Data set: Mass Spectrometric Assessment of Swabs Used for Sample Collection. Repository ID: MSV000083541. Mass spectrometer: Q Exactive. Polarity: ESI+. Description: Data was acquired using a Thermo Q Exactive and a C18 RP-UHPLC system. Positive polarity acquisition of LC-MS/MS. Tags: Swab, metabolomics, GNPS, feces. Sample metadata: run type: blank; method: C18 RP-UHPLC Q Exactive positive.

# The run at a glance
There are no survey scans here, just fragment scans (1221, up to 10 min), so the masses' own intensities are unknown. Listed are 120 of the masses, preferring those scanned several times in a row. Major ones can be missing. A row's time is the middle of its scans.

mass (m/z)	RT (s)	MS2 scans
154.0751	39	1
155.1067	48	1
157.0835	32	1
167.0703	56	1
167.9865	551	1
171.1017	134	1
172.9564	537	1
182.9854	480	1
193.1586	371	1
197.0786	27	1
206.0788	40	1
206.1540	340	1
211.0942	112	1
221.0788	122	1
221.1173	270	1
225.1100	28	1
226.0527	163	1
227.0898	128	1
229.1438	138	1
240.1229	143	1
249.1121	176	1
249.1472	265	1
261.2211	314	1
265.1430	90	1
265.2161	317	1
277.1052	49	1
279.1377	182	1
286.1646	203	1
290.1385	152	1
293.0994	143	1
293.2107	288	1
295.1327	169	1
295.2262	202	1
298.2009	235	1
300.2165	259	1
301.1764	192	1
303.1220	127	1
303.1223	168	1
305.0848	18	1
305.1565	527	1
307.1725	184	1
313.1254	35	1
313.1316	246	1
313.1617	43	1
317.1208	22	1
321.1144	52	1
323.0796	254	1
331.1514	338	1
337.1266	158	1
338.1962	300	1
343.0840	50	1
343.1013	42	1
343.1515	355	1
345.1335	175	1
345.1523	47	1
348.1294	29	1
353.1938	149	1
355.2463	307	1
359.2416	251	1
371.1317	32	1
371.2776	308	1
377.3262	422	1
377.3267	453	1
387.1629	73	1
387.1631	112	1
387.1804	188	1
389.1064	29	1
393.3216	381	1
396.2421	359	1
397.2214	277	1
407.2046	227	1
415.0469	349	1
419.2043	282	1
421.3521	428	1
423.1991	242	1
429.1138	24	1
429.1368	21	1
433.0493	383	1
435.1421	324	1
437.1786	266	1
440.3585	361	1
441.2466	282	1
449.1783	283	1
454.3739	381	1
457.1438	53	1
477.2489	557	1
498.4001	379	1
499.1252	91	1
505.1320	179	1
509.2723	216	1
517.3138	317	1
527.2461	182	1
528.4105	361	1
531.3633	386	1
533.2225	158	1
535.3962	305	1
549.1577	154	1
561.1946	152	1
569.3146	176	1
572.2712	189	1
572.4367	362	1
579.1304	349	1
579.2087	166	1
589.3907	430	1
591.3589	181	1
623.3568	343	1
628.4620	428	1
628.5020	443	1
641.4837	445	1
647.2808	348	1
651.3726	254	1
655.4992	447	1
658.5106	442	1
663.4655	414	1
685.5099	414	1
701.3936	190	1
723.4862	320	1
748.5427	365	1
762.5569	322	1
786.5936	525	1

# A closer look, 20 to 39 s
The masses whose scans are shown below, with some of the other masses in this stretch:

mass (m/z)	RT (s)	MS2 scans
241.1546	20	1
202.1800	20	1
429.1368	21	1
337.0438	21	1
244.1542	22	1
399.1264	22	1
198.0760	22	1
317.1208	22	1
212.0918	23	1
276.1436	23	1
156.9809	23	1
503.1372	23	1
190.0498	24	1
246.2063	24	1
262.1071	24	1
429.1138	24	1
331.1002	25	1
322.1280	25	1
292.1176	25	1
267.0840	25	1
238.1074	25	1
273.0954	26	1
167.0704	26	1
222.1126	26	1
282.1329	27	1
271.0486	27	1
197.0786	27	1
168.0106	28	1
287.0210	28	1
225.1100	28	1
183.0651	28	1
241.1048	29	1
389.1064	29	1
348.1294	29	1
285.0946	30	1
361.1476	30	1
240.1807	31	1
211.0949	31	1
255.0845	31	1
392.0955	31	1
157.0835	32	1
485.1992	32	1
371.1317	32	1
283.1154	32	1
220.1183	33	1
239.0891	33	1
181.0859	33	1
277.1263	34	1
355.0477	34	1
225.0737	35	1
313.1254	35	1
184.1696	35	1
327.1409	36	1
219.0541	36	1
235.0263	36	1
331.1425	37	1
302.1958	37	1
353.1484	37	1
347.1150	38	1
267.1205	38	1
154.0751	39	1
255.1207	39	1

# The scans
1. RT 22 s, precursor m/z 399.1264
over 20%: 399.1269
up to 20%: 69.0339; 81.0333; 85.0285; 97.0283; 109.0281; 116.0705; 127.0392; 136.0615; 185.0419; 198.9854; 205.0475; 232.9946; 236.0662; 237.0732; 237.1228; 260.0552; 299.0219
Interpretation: Fragments: 237.0732 C10H14NaO5+, 205.0475 C9H10NaO4+. Likely formula C16H24O10 ([M+Na]+, ion C16H24NaO10+). Confidence 0.93.

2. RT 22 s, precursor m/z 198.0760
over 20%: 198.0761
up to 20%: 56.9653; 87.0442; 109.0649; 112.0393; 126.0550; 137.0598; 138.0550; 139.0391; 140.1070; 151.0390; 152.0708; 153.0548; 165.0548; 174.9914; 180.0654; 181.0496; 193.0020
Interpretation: Fragments: 126.0550 C6H8NO2+, 112.0393 C5H6NO2+. Ion formula C9H12NO4+; adduct and structure open. Confidence 1.00.

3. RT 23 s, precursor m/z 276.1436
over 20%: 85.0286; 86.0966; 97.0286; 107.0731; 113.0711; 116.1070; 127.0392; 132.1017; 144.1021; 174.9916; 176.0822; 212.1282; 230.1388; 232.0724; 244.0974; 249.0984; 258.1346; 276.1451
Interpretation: Assigned ions: 258.1346 C12H20NO5+, 230.1388 C11H20NO4+, 144.1021 C7H14NO2+, 86.0966 C5H12N+. Ion formula C12H22NO6+; adduct and structure open. Confidence 0.99. Class: Carboxylic acids and derivatives.

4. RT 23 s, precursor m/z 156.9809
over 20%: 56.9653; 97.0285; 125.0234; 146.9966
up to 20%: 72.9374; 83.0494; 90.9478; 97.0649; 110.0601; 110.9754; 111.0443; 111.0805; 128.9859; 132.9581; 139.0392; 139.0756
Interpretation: Losses from the precursor: CO to 128.9859.

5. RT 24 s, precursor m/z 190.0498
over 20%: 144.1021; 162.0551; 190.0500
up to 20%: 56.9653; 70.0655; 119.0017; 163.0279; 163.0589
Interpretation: Likely formula C10H7NO3 ([M+H]+, ion C10H8NO3+). Confidence 0.96. Class: Quinolines and derivatives.

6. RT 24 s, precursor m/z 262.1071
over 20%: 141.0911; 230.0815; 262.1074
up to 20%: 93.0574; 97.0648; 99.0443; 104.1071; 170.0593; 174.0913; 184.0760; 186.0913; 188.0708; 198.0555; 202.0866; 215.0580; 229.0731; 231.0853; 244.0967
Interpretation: Fragment formulas: 244.0967 C14H14NO3+, 230.0815 C13H12NO3+, 141.0911 C8H13O2+, 97.0648 C6H9O+. Likely formula C14H15NO4 ([M+H]+, ion C14H16NO4+). Confidence 0.72.

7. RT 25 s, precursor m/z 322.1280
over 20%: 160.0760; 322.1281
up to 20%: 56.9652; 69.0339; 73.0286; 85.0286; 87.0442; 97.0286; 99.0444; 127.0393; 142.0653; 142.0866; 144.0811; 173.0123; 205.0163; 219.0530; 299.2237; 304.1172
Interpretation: Peaks explained: 160.0760 C10H10NO+, 85.0286 C4H5O2+. Likely formula C16H19NO6 ([M+H]+, ion C16H20NO6+). Confidence 0.83.

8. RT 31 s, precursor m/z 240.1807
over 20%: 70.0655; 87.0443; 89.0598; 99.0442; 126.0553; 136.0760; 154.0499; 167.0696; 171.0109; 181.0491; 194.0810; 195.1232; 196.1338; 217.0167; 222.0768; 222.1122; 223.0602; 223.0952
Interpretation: Losses from the precursor: C2H7N to 195.1232. Ion formula C10H26NO5+; adduct and structure open. A better scan would help confirm this.

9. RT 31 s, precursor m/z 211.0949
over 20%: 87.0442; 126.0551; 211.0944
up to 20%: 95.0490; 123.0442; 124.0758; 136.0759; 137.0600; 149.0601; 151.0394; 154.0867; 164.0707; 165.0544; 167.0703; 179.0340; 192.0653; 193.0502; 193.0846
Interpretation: Losses from the precursor: H2O to 193.0846, C2H6O to 165.0544. Ion formula probably C9H16NaO4+. This spectrum alone may not be enough to confirm it.

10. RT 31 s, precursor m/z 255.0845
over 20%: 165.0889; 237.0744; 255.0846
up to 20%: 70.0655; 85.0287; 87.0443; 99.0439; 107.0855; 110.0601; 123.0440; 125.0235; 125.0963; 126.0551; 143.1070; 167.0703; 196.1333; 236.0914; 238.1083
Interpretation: Losses from the precursor: H2O to 237.0744. Fragments with one fitting formula: 143.1070 C8H15O2+, 126.0551 C6H8NO2+, 125.0963 C8H13O+, 125.0235 C6H5O3+, 87.0443 C4H7O2+.

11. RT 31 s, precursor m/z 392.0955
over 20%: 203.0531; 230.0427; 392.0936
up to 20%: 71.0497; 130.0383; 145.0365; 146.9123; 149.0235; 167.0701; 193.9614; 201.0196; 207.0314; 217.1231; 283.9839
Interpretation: Losses from the precursor: C6H10O5 to 230.0427. Likely formula C16H19NO9 ([M+Na]+, ion C16H19NNaO9+). A better scan would help confirm this. Confidence 0.91.
Structure candidates for C16H19NO9 [M+Na]+, most likely first: O=C(O)CC1(OC2OC(CO)C(O)C(O)C2O)C(=O)Nc2ccccc21 15% | something else 85%

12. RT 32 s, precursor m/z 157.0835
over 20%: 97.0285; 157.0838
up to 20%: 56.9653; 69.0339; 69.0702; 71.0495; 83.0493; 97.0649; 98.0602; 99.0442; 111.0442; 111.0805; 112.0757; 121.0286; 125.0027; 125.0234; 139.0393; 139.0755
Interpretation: Ion formula probably C6H14NaO3+. A better scan would help confirm this.

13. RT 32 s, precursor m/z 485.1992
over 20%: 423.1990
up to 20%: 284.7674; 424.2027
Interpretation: Ranked ion formulas (unconfirmed): C29H30N2O3P+, score 0.25.

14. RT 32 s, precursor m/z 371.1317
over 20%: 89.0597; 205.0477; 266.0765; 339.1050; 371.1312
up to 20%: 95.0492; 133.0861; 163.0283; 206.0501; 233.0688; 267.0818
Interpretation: Losses from the precursor: CH4O to 339.1050. Fragments with one fitting formula: 133.0861 C6H13O3+, 89.0597 C4H9O2+. Possible markers: 89.0597 (polyethylene glycol unit).

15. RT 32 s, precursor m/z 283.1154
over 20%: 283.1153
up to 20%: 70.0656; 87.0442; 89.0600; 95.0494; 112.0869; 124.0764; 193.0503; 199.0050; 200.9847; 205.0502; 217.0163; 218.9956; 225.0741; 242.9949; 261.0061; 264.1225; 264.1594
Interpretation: Fragments with one fitting formula: 112.0869 C5H10N3+, 95.0494 C6H7O+, 89.0600 C4H9O2+, 87.0442 C4H7O2+, 70.0656 C4H8N+. Possible markers: 89.0600 (polyethylene glycol unit), 70.0656 (proline immonium).

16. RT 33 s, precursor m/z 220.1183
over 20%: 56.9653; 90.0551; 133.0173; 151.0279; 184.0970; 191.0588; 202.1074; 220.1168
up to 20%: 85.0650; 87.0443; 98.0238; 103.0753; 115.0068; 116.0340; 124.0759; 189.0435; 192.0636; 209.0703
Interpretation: Losses from the precursor: H2O to 202.1074, 2 H2O to 184.0970. Assigned product ions: 202.1074 C9H16NO4+, 184.0970 C9H14NO3+, 90.0551 C3H8NO2+. Likely pantothenic acid, CC(C)(CO)C(O)C(=O)NCCC(=O)O or a close isomer (C9H17NO5, [M+H]+).

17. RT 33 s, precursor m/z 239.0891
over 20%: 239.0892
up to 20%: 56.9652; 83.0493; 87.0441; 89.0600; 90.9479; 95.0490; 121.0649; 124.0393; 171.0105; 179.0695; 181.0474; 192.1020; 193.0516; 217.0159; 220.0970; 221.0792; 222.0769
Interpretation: Losses from the precursor: H2O to 221.0792. Ion formula probably C10H16NaO5+. Confidence 0.83.

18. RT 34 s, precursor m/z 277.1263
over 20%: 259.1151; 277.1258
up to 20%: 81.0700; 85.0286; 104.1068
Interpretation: Losses from the precursor: H2O to 259.1151. Likely formula C10H22O7 ([M+Na]+, ion C10H22NaO7+). Confidence 0.84.

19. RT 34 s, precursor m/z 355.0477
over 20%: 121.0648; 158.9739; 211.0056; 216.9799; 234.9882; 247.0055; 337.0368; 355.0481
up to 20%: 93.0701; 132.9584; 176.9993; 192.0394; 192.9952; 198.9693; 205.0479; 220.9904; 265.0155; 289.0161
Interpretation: Losses from the precursor: H2O to 337.0368, C6H10O5 to 192.9952. Fragments with one fitting formula: 121.0648 C8H9O+, 93.0701 C7H9+.

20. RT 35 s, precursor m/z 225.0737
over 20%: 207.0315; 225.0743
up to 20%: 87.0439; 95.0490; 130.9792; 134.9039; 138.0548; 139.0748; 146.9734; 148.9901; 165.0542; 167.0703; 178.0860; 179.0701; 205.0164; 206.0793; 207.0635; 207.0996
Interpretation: Losses from the precursor: H2O to 207.0635. Ion formula C9H14NaO5+; adduct and structure open. Another ion of the same compound would help confirm this.

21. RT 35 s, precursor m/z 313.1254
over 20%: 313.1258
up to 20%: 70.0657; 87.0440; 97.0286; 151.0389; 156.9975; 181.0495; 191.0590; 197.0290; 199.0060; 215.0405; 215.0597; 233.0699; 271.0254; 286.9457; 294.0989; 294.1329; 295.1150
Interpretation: Losses from the precursor: H2O to 295.1150. Fragments with one fitting formula: 97.0286 C5H5O2+, 87.0440 C4H7O2+, 70.0657 C4H8N+. Possible markers: 70.0657 (proline immonium).

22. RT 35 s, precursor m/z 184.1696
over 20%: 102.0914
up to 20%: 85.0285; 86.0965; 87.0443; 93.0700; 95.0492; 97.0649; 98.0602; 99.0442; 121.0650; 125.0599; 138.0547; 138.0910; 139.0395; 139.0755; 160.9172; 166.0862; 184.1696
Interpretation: Fragments: 102.0914 C5H12NO+, 98.0602 C5H8NO+. Likely formula C11H21NO ([M+H]+, ion C11H22NO+). Confidence 0.77.

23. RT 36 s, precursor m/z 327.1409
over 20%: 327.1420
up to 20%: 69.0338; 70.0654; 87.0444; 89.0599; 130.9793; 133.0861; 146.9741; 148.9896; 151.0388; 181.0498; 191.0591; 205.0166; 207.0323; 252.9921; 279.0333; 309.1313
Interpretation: Losses from the precursor: H2O to 309.1313. Fragments with one fitting formula: 133.0861 C6H13O3+, 89.0599 C4H9O2+, 87.0444 C4H7O2+, 70.0654 C4H8N+, 69.0338 C4H5O+. Possible markers: 133.0861 (polyethylene glycol unit), 89.0599 (polyethylene glycol unit), 70.0654 (proline immonium).

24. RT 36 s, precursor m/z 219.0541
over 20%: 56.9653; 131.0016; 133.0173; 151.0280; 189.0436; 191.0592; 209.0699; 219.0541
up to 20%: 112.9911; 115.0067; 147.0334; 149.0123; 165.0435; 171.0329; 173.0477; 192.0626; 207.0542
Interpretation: Likely calcium adduct ion: CaC7H15O5+. Confidence 0.96.

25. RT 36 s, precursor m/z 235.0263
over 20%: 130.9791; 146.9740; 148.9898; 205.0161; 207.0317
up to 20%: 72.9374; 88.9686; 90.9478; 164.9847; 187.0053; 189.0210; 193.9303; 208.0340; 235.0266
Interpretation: Likely iron adduct ion: FeC7H15O5+. Confidence 0.87.

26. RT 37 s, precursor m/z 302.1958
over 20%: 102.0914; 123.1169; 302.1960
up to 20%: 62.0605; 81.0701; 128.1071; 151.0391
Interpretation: Fragment formulas: 123.1169 C9H15+, 102.0914 C5H12NO+. [M+H]+ of C15H27NO5; best candidate, uncertain: CC1(C)CC(OC(=O)CCC(=O)O)CC(C)(C)N1CCO. Confidence 0.65.
Structure candidates for C15H27NO5 [M+H]+, most likely first: CC1(C)CC(OC(=O)CCC(=O)O)CC(C)(C)N1CCO 65% | CC1(C)CC(O)CC(C)(C)N1CCOC(=O)CCC(=O)O 5% | CCON1C(C)(C)CC(OC(=O)CCC(=O)O)CC1(C)C 4% | CC(O)N1C(C)(C)CC(OC(=O)CCC(=O)O)CC1(C)C 3% | something else 23%

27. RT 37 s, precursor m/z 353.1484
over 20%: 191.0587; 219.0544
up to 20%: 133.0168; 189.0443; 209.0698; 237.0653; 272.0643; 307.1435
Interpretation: Losses from the precursor: CH2O2 to 307.1435. Ranked ion formulas (unconfirmed): C12H25N4O6S+, score 0.30.

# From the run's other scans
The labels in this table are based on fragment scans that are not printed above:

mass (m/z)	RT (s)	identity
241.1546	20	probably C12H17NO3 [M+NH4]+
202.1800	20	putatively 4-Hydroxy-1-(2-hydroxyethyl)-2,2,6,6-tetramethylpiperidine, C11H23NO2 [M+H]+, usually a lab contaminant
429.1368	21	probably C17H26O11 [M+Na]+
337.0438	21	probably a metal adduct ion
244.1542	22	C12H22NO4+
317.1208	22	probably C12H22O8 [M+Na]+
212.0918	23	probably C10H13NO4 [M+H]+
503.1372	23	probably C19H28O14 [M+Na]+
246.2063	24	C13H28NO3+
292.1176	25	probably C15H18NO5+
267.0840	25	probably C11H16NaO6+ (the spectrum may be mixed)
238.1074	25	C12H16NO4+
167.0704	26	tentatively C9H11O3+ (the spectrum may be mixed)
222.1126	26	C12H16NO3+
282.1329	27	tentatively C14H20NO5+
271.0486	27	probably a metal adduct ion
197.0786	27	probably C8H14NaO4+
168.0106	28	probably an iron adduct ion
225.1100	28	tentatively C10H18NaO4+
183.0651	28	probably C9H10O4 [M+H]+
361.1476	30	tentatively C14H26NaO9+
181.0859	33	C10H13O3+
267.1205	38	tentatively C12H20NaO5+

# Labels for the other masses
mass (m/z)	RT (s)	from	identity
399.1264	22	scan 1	probably C16H24O10 [M+Na]+
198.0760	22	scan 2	C9H12NO4+
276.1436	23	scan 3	C12H22NO6+
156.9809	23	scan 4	unassigned
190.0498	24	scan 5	probably C10H7NO3 [M+H]+
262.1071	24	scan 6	probably C14H15NO4 [M+H]+
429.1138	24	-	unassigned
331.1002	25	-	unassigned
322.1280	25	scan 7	probably C16H19NO6 [M+H]+
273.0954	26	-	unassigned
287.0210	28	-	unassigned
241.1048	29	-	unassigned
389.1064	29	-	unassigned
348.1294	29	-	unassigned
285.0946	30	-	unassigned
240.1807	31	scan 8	probably C10H26NO5+
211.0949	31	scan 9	tentatively C9H16NaO4+
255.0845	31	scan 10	unassigned
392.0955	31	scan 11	probably C16H19NO9 [M+Na]+
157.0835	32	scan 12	tentatively C6H14NaO3+
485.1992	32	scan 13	unassigned
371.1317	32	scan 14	unassigned
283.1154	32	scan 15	unassigned
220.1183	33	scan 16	likely pantothenic acid or an isomer, C9H17NO5 [M+H]+
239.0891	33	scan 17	tentatively C10H16NaO5+
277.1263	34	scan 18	probably C10H22O7 [M+Na]+
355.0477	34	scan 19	unassigned
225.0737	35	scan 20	probably C9H14NaO5+
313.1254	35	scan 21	unassigned
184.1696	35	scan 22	probably C11H21NO [M+H]+
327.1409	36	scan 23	unassigned
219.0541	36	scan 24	probably a calcium adduct ion
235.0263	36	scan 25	probably an iron adduct ion
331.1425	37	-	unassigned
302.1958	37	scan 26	tentatively CC1(C)CC(OC(=O)CCC(=O)O)CC(C)(C)N1CCO, C15H27NO5 [M+H]+, usually a lab contaminant
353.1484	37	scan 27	unassigned
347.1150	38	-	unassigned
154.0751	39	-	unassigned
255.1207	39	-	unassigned